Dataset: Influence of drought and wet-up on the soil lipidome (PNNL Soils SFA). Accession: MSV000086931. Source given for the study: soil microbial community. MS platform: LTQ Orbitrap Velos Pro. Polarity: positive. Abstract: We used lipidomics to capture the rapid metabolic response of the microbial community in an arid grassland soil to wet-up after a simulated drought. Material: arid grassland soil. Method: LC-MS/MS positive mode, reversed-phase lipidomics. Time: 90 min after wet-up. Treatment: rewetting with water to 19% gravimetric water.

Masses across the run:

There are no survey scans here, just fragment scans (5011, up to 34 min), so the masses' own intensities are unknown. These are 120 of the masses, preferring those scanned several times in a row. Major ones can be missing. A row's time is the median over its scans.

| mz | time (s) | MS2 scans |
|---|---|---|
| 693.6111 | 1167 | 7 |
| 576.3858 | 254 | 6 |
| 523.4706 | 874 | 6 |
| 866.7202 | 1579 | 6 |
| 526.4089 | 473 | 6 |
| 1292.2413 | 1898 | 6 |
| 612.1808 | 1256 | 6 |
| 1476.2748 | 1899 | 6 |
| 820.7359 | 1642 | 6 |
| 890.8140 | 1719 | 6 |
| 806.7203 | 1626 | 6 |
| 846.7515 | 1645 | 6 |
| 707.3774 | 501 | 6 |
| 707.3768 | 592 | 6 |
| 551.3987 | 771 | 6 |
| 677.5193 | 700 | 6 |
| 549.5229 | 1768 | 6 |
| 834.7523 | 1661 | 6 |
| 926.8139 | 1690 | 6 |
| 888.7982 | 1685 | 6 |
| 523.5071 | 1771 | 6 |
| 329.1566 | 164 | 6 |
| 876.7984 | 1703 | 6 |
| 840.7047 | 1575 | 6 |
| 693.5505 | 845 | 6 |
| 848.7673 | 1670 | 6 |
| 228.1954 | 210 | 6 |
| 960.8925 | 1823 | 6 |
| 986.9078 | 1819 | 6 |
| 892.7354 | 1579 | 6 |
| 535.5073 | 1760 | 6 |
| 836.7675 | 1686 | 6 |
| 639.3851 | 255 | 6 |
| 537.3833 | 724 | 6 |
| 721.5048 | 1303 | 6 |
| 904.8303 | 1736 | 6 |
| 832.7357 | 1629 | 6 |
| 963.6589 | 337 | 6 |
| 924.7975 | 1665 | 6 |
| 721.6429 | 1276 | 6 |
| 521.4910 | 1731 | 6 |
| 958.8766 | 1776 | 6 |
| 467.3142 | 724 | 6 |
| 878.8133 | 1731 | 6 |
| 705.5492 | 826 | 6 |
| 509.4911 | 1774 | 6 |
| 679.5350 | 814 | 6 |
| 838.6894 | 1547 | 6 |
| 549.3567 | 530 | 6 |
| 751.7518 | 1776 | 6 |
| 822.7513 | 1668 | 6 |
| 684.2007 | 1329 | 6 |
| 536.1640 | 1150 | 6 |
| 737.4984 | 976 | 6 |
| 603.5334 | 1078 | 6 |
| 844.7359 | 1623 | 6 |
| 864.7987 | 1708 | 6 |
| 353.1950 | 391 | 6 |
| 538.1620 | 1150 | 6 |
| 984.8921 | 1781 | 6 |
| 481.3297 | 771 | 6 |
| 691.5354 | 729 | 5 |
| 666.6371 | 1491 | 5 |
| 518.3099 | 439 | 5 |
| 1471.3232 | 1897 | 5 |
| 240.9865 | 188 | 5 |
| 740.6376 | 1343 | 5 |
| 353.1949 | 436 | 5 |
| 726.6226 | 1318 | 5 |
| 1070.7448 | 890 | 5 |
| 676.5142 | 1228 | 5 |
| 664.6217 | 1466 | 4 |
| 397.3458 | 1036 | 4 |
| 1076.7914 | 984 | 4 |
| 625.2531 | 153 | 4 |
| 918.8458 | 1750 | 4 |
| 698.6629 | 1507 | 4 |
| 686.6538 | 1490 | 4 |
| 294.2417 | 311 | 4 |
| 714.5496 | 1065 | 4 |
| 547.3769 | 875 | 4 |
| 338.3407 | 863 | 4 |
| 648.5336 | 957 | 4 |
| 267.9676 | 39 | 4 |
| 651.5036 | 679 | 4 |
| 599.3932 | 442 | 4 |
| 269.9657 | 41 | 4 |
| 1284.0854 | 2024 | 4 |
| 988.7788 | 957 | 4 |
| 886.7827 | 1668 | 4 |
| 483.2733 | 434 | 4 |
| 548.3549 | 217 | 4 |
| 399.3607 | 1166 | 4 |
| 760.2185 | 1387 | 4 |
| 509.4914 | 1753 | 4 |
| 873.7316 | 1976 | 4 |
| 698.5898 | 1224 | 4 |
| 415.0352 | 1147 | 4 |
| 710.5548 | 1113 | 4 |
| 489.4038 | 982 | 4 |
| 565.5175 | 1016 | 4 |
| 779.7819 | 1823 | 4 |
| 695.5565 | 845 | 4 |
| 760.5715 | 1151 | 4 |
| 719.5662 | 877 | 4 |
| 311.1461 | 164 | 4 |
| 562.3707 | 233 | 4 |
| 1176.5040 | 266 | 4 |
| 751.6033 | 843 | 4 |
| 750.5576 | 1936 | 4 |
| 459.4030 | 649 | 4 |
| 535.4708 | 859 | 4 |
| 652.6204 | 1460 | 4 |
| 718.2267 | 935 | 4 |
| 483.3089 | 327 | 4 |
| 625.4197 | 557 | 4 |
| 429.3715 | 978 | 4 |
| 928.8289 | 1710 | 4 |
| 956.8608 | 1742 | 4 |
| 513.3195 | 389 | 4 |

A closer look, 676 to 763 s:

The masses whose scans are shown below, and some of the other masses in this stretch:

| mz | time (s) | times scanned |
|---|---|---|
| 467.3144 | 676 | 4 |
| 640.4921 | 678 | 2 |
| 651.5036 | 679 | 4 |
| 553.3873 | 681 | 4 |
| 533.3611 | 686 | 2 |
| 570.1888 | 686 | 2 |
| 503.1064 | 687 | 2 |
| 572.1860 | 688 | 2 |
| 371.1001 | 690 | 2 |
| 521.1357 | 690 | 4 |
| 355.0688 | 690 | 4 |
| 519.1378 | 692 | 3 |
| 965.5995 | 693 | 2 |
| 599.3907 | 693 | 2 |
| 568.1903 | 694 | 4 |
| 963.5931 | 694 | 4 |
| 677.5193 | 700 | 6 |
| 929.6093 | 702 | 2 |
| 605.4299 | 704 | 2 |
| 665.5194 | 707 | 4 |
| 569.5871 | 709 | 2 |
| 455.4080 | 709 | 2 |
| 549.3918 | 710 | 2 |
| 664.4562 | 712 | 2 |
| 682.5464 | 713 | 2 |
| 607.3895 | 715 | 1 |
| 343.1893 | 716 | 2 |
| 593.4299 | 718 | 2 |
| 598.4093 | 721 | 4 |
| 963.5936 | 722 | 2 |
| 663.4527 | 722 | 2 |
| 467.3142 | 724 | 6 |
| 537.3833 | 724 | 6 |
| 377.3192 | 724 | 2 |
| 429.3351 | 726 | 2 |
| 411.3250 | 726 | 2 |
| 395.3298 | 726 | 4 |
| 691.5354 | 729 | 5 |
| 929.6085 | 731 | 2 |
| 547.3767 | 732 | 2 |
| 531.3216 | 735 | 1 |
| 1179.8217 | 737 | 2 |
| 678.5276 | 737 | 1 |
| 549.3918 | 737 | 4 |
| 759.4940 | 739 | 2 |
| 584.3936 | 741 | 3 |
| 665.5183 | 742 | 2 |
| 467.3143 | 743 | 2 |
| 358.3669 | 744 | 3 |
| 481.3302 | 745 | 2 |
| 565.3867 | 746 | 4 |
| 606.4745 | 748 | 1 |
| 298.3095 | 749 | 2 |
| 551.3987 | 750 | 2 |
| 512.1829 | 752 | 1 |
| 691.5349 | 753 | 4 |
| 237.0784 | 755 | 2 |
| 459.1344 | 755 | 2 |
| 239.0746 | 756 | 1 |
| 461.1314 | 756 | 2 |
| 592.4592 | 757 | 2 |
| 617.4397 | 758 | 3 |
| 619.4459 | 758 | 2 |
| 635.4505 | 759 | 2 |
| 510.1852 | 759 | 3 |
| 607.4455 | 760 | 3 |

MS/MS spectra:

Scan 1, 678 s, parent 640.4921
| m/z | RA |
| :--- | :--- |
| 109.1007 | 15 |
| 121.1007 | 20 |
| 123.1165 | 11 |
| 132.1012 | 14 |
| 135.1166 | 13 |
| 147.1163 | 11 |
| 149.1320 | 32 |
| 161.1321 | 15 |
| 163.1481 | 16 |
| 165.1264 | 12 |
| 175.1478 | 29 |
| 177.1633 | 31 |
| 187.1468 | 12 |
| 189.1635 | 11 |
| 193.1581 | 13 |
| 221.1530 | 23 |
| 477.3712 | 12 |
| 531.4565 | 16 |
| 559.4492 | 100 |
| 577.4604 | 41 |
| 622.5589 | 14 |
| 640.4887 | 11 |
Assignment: Best ion formula, uncertain: C40H66NO5+.
Assigned peaks: 109.1007 C8H13+; 121.1007 C9H13+; 123.1165 C9H15+; 132.1012 C6H14NO2+; 135.1166 C10H15+; 147.1163 C11H15+; 149.1320 C11H17+; 161.1321 C12H17+; 163.1481 C12H19+; 165.1264 C11H17O+; 175.1478 C13H19+; 177.1633 C13H21+; 187.1468 C14H19+; 189.1635 C14H21+; 193.1581 C13H21O+; 221.1530 C14H21O2+; 477.3712 C33H49O2+; 531.4565 C38H59O+; 559.4492 C39H59O2+; 577.4604 C39H61O3+ (CH5NO2 lost); 640.4887 precursor
Ranked candidates: C=CCOC(=O)CC(C)(C)CC(=O)OC1CCC2(C)C(CCC3(C)C2CCC2C4C(C(=C)C)CCC4(C=O)CCC23C)C1(C)C as [M+NH4]+: 0.04; C=C(C)C1CCC2(CC(=O)NCCC)CCC3(C)C(CCC4C5(C)CCC(OC(=O)CC(C)(C)C(=O)O)C(C)(C)C5CCC43C)C12 as [M+H]+: 0.04; C=C(C)C1CCC2(C(=O)NCCC)CCC3(C)C(CCC4C5(C)CCC(OC(=O)CC(C)(C)CC(=O)O)C(C)(C)C5CCC43C)C12 as [M+H]+: 0.03; C=C(C)C1CCC2(CC(=O)NCC)CCC3(C)C(CCC4C5(C)CCC(OC(=O)CC(C)(C)CC(=O)O)C(C)(C)C5CCC43C)C12 as [M+H]+: 0.03; something else: 0.86

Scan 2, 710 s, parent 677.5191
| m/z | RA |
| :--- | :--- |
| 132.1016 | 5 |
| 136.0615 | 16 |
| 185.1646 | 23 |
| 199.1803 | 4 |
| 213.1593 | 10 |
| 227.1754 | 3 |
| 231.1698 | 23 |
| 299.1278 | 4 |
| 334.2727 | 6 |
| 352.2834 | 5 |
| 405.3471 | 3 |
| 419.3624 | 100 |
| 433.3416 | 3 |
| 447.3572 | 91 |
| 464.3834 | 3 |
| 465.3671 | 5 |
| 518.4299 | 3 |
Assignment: Fragments with one fitting formula: 136.0615 C5H6N5+, 132.1016 C6H14NO2+. Commonly read as 136.0615 (protonated adenine), though other structures fit. Candidate ion formulas, none certain: C38H69N4O6+, score 0.20. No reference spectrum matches.

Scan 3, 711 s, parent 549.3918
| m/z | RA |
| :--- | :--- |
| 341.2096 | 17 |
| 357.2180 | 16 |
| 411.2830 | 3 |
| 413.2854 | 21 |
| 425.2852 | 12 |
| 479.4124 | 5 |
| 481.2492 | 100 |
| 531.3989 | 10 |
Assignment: Best ion formula, uncertain: C36H53O4+. This scan alone may not settle the call. Some main peaks are unassigned, so the spectrum may be mixed.

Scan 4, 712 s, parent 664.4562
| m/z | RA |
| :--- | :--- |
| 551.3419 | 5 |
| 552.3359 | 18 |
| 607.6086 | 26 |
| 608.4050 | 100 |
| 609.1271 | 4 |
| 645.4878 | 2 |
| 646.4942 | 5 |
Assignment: Best ion formula, uncertain: C42H64O4P+. The selected precursor is its M+1 isotope peak.

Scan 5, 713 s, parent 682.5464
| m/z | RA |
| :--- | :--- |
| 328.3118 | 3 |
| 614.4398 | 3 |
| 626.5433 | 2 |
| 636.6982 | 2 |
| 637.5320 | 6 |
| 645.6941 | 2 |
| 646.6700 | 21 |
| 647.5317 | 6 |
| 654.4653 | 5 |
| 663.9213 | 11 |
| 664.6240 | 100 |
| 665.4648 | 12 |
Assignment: Best ion formula, uncertain: C37H72N5O6+. Another ion of the same compound would help confirm this. Some main peaks are unassigned, so the spectrum may be mixed.

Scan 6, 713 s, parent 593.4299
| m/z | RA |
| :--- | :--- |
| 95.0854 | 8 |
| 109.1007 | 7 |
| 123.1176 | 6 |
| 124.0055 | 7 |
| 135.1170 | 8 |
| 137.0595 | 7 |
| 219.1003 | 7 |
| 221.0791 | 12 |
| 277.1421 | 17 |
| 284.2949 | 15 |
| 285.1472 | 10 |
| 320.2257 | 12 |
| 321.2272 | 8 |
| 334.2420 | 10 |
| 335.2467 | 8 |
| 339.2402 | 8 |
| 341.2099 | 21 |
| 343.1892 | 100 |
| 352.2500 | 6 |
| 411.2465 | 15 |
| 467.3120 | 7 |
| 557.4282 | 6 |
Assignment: Fragments with one fitting formula: 135.1170 C10H15+, 109.1007 C8H13+, 95.0854 C7H11+. No formula scored well. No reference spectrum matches.

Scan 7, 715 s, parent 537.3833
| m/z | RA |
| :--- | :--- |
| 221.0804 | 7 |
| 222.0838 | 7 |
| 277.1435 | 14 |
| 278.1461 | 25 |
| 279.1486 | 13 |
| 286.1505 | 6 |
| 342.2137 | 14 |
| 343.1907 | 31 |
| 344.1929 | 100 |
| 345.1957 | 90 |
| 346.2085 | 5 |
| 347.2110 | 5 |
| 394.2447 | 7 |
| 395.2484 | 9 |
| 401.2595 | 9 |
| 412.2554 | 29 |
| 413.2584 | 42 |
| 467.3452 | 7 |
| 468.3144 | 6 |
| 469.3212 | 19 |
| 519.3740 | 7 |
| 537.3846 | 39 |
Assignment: Best ion formula, uncertain: C35H51O4+. The selected precursor is its M+2 isotope peak.

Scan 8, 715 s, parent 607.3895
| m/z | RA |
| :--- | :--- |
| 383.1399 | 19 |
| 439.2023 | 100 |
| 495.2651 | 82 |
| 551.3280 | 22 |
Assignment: Ion C38H56O4P+, likely [M+H]+ of C38H55O4P; structure open. Likely class: Organic phosphoric acids and derivatives.
Assigned peaks: 383.1399 C22H24O4P+; 439.2023 C26H32O4P+; 495.2651 C30H40O4P+; 551.3280 C34H48O4P+ (C4H8 lost)
Ranked candidates for C38H55O4P [M+H]+: CC(C)(C)c1ccc(OP(=O)(Oc2ccc(C(C)(C)C)cc2C(C)(C)C)Oc2ccc(C(C)(C)C)cc2C(C)(C)C)cc1 (in silico): 0.16; (2-tert-butylphenyl) bis(2,4-ditert-butylphenyl) phosphate, CC(C)(C)c1ccc(OP(=O)(Oc2ccccc2C(C)(C)C)Oc2ccc(C(C)(C)C)cc2C(C)(C)C)c(C(C)(C)C)c1: 0.04; something else: 0.80

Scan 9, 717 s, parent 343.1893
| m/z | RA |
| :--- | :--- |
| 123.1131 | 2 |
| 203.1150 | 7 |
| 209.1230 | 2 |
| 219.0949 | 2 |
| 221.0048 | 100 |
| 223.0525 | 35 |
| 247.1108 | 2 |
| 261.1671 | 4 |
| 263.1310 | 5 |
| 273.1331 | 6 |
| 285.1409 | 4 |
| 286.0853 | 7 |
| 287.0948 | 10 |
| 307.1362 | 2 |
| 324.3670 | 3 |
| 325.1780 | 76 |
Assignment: Best ion formula, uncertain: C21H27O4+. Possibly formed in the source. Some main peaks are unassigned, so the spectrum may be mixed.

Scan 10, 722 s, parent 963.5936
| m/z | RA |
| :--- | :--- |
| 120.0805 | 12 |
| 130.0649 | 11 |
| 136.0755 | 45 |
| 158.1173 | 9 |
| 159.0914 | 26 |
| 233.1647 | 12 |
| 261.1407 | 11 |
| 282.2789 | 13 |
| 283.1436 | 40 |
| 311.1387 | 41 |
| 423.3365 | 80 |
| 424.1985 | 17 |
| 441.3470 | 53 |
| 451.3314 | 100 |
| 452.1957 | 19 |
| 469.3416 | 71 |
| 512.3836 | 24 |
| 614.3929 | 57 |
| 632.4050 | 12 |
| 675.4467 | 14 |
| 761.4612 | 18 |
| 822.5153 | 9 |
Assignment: Fragments with one fitting formula: 159.0914 C10H11N2+, 158.1173 C8H16NO2+, 136.0755 C8H10NO+, 130.0649 C9H8N+, 120.0805 C8H10N+. Commonly read as 159.0914 (tryptophan immonium), 136.0755 (tyrosine immonium), though other structures fit. No formula scored well. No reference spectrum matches.

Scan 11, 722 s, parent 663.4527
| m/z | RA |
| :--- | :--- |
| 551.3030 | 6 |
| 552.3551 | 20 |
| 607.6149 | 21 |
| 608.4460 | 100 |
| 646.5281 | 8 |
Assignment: The ion is C42H64O4P+. This scan alone may not settle the call. Some main peaks are unassigned, so the spectrum may be mixed.

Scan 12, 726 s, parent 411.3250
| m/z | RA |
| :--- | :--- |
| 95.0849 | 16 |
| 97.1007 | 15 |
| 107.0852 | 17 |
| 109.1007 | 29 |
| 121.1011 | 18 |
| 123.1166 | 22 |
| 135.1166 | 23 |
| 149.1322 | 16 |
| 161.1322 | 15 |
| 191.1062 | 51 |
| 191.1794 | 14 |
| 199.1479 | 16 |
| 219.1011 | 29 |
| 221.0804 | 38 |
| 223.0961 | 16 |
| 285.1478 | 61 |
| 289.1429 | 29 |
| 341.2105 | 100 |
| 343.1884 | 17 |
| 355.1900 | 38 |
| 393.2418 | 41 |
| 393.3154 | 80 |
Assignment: The ion is C28H43O2+. Another ion of the same compound would help confirm this.
Assigned peaks: 95.0849 C7H11+; 97.1007 C7H13+; 107.0852 C8H11+; 109.1007 C8H13+; 121.1011 C9H13+; 123.1166 C9H15+; 135.1166 C10H15+; 149.1322 C11H17+; 161.1322 C12H17+; 191.1062 C12H15O2+; 191.1794 C14H23+; 199.1479 C15H19+; 393.3154 C28H41O+ (H2O lost)

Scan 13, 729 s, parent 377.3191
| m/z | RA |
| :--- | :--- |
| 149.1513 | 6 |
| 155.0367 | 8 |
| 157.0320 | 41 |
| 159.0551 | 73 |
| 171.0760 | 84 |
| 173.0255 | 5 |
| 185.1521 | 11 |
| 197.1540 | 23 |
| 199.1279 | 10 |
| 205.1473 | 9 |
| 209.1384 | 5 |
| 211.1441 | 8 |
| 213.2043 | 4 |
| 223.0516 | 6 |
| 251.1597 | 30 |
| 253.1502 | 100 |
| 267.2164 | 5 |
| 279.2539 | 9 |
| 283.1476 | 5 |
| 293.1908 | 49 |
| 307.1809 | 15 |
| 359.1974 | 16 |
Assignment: Best ion formula, uncertain: C28H41+. This scan alone may not settle the call. Some main peaks are unassigned, so the spectrum may be mixed.

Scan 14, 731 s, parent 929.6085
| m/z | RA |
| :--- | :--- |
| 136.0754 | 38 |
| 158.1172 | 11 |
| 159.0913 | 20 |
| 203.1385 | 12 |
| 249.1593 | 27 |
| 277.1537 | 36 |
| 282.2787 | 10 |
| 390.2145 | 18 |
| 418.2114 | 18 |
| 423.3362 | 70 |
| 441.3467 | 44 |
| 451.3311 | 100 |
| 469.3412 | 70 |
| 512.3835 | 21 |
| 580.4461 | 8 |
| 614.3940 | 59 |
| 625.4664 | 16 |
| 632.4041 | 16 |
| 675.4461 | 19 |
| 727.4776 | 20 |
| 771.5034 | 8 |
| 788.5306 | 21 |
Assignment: Fragments with one fitting formula: 159.0913 C10H11N2+, 158.1172 C8H16NO2+, 136.0754 C8H10NO+. Commonly read as 159.0913 (tryptophan immonium), 136.0754 (tyrosine immonium), though other structures fit. No formula scored well. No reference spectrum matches.

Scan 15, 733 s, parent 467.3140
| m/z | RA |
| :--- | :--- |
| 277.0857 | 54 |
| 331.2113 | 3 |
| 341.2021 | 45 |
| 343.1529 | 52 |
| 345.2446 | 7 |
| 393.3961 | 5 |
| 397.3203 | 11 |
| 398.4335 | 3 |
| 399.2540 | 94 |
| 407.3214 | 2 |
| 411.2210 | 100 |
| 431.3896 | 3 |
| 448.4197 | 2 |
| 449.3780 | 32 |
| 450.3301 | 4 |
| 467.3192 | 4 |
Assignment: Best ion formula, uncertain: C30H43O4+. This scan alone may not settle the call. Some main peaks are unassigned, so the spectrum may be mixed.

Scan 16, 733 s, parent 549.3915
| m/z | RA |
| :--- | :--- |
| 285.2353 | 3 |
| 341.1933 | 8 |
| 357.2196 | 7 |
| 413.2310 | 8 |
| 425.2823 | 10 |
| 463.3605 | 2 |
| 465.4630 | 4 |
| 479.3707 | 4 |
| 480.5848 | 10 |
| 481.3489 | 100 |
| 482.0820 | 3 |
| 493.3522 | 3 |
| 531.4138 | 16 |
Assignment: Best ion formula, uncertain: C36H53O4+. This scan alone may not settle the call.

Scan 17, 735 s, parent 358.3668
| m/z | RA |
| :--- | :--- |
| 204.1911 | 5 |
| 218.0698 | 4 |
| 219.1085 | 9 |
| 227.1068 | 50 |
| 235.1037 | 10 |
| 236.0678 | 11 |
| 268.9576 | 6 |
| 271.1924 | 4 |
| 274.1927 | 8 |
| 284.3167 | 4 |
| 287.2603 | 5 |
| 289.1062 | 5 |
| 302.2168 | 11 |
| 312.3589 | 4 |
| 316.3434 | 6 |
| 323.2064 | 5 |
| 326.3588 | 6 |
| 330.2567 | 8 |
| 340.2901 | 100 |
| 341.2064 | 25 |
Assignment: Best ion formula, uncertain: C22H48NO2+. This scan alone may not settle the call.

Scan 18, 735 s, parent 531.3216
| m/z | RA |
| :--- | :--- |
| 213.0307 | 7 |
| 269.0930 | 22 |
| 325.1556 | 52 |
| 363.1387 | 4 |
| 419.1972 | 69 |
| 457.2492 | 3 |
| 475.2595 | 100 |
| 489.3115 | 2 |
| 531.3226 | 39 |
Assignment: Losses from the precursor: C4H8 to 475.2595. Candidate ion formulas, none certain: C31H48O5P+, score 0.58. If C31H48O5P+: peaks explained: 475.2595 C27H40O5P+, 419.1972 C23H32O5P+, 325.1556 C17H26O4P+, 269.0930 C13H18O4P+, 213.0307 C9H10O4P+. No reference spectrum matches.

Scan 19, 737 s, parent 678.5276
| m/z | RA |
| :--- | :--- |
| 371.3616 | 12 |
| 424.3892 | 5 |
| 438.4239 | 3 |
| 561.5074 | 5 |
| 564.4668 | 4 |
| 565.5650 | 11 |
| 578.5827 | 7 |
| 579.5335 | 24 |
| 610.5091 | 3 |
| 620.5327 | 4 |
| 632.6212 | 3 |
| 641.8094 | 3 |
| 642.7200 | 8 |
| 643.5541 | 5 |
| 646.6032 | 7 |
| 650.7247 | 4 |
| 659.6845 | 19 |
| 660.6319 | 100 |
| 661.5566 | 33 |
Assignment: Likely inorganic or metal-containing ion.

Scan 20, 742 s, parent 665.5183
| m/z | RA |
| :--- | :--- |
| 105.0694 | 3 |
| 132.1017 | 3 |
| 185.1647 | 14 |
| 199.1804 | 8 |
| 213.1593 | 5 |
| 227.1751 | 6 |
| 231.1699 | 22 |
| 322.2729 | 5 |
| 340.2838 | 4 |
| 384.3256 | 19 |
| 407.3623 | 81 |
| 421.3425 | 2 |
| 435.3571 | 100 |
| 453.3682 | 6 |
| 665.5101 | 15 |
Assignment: Ion C37H69N4O6+, likely [M+H]+ of C37H68N4O6; structure open.
Assigned peaks: 185.1647 C10H21N2O+; 199.1804 C11H23N2O+; 213.1593 C11H21N2O2+; 227.1751 C12H23N2O2+; 231.1699 C11H23N2O3+; 322.2729 C20H36NO2+; 340.2838 C20H38NO3+; 384.3256 C26H42NO+; 407.3623 C25H47N2O2+; 435.3571 C26H47N2O3+; 453.3682 C26H49N2O4+

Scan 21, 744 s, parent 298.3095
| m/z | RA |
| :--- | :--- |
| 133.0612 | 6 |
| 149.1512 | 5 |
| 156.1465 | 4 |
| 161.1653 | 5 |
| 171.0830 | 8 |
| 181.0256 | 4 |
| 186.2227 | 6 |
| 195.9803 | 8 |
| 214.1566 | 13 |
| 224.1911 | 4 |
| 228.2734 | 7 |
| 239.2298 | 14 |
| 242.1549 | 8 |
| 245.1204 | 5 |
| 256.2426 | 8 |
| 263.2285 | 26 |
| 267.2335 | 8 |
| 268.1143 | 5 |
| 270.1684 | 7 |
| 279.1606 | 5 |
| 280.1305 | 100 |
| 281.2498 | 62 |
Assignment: Best ion formula, uncertain: C19H40NO+.

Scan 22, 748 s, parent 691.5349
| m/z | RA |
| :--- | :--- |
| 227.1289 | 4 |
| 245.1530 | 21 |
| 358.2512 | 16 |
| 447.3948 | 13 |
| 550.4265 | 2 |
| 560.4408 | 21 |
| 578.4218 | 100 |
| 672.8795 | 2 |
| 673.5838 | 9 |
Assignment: Likely inorganic or metal-containing ion. This scan alone may not settle the call.

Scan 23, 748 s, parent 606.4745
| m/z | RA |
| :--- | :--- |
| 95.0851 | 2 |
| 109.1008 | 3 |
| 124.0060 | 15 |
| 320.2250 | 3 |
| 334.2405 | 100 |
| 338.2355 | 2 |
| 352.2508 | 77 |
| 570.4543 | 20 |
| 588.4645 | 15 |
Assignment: Ion C33H68NO6S+, likely [M+H]+ of C33H67NO6S; structure open.
Assigned peaks: 124.0060 C2H6NO3S+; 334.2405 C17H36NO3S+; 352.2508 C17H38NO4S+; 570.4543 C33H64NO4S+ (2 H2O lost); 588.4645 C33H66NO5S+ (H2O lost)
Ranked candidates for C33H67NO6S [M+H]+: CC(C)CCCCCCCCCCCC(O)C(=O)NC(CS(=O)(=O)O)C(O)CCCCCCCCCCCC(C)C (in silico): 0.07; CCCCCCCCCCCCCCC(O)C(=O)NC(CS(=O)(=O)O)C(O)CCCCCCCCCCCCCC: 0.04; something else: 0.89

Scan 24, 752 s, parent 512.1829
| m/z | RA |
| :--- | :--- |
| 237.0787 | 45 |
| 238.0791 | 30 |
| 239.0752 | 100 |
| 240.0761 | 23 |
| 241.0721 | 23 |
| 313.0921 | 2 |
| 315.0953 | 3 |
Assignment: Candidate ion formulas, none certain: C20H31N3NaO11+, score 0.45. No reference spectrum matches.

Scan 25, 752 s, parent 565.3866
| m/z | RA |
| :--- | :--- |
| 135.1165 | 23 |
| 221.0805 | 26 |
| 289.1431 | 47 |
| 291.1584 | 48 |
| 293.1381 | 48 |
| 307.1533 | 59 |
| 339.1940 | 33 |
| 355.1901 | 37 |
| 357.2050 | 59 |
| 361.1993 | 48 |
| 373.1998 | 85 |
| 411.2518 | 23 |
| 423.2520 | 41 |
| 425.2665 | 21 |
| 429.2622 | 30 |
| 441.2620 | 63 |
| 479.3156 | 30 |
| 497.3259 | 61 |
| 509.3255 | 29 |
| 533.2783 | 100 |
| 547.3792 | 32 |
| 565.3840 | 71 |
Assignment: Ion C36H53O5+, likely [M+H]+ of C36H52O5; structure open. Likely class: Prenol lipids.
Assigned peaks: 135.1165 C10H15+; 221.0805 C12H13O4+; 289.1431 C17H21O4+; 291.1584 C17H23O4+; 293.1381 C16H21O5+; 307.1533 C17H23O5+; 339.1940 C22H27O3+; 355.1901 C22H27O4+; 357.2050 C22H29O4+; 361.1993 C21H29O5+; 373.1998 C22H29O5+; 411.2518 C26H35O4+; 423.2520 C27H35O4+; 425.2665 C27H37O4+; 429.2622 C26H37O5+; 441.2620 C27H37O5+; 479.3156 C31H43O4+ (C5H10O lost); 497.3259 C31H45O5+ (C5H8 lost); 509.3255 C32H45O5+ (C4H8 lost); 565.3840 precursor
Ranked candidates for C36H52O5 [M+H]+: CCC(C)C(=O)C12C(=O)C3=C(OC(C)(C)C4OC34)C(CC=C(C)C)(CC(CC=C(C)C)C1(C)CCC=C(C)C)C2=O (in silico): 0.10; CCC(C)C(=O)C12C(=O)C3(CC=C(C)CCC=C(C)C)CC(C(C4OC4(C)C)C(CC=C(C)C)(C3=O)C1=O)C2(C)C: 0.04; something else: 0.86

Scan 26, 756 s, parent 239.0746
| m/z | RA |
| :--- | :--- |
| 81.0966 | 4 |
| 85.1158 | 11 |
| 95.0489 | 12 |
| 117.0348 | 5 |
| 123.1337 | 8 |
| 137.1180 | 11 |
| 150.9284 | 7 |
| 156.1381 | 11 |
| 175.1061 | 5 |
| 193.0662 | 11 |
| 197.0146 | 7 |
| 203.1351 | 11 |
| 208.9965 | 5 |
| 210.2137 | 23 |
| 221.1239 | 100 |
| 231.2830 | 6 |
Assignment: Fragments with one fitting formula: 95.0489 C6H7O+. No formula scored well. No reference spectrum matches.

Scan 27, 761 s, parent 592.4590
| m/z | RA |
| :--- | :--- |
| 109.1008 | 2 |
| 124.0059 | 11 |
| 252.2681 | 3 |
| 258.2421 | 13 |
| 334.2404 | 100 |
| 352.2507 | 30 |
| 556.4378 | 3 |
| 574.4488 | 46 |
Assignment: [M+H]+ of C32H65NO6S; a weak lead is CC(C)CCCCCCCCCCCC(O)C(CS(=O)(=O)O)NC(=O)C(O)CCCCCCCCCCC(C)C or something close to it. Likely class: Fatty Acyls.
Assigned peaks: 124.0059 C2H6NO3S+; 258.2421 C15H32NO2+; 334.2404 C17H36NO3S+; 352.2507 C17H38NO4S+; 574.4488 C32H64NO5S+ (H2O lost)
Ranked candidates for C32H65NO6S [M+H]+: CC(C)CCCCCCCCCCCC(O)C(CS(=O)(=O)O)NC(=O)C(O)CCCCCCCCCCC(C)C: 0.40; CCCCCCCCCCCCCCC(O)C(CS(=O)(=O)O)NC(=O)C(O)CCCCCCCCCCCCC: 0.10; something else: 0.50

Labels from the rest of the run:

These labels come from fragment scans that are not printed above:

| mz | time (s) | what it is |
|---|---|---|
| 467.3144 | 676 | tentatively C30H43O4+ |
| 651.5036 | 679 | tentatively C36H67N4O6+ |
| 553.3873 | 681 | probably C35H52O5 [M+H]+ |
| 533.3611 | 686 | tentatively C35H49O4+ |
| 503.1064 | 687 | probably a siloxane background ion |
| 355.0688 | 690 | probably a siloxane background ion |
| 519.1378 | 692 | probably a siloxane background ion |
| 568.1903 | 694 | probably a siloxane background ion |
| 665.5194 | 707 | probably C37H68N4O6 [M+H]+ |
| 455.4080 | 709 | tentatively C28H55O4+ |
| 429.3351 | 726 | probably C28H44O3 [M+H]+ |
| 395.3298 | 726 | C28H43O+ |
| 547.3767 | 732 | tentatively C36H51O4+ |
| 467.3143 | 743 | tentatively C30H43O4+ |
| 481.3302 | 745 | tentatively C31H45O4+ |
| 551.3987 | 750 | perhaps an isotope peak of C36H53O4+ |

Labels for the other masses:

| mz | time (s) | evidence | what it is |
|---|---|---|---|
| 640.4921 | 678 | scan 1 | tentatively C40H66NO5+ |
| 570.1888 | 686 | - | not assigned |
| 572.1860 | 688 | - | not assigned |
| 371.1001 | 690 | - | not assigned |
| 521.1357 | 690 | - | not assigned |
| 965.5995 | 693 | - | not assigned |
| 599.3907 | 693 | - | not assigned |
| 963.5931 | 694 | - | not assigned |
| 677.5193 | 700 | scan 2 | not assigned |
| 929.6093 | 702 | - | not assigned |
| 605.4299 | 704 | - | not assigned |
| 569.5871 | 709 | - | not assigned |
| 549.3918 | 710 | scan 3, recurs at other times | tentatively C36H53O4+ (the spectrum may be mixed) (perhaps background, or a peak's tail) |
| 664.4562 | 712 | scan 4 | perhaps an isotope peak of C42H64O4P+ |
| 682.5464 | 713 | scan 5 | tentatively C37H72N5O6+ (the spectrum may be mixed) |
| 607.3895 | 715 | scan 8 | probably C38H55O4P [M+H]+ |
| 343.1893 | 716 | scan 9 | tentatively C21H27O4+ (the spectrum may be mixed) |
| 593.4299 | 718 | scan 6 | not assigned |
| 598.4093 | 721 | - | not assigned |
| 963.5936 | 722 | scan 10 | not assigned |
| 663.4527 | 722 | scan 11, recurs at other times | probably C42H64O4P+ (the spectrum may be mixed) (perhaps background, or a peak's tail) |
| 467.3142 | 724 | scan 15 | tentatively C30H43O4+ (the spectrum may be mixed) |
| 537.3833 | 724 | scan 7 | perhaps an isotope peak of C35H51O4+ |
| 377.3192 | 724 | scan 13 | tentatively C28H41+ (the spectrum may be mixed) |
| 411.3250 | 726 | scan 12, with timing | probably [M+H-H2O]+ of the molecule that gives 429.3351 (C28H44O3) |
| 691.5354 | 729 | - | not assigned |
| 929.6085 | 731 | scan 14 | not assigned |
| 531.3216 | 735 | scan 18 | not assigned |
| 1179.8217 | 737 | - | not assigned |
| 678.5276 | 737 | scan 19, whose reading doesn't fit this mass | not assigned |
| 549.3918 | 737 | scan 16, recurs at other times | tentatively C36H53O4+ (perhaps background, or a peak's tail) |
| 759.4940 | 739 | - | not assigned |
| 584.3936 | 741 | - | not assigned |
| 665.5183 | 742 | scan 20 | probably C37H68N4O6 [M+H]+ |
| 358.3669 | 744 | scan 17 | tentatively C22H48NO2+ |
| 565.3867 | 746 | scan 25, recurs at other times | probably C36H52O5 [M+H]+ (perhaps background, or a peak's tail) |
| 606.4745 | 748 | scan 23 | probably C33H67NO6S [M+H]+ |
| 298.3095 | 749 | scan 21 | tentatively C19H40NO+ |
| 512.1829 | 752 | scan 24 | not assigned |
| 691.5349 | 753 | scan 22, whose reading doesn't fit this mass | not assigned |
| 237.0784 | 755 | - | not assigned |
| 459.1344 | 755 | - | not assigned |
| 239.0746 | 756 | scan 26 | not assigned |
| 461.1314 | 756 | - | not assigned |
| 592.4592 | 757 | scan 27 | tentatively CC(C)CCCCCCCCCCCC(O)C(CS(=O)(=O)O)NC(=O)C(O)CCCCCCCCCCC(C)C or an isomer, C32H65NO6S [M+H]+ |
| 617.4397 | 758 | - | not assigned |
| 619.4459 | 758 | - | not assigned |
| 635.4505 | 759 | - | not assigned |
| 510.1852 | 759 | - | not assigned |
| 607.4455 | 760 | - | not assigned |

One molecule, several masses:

- At 726 s, 2 masses probably come from one molecule, C28H44O3: 429.3351 [M+H]+ and 411.3250 [M+H-H2O]+.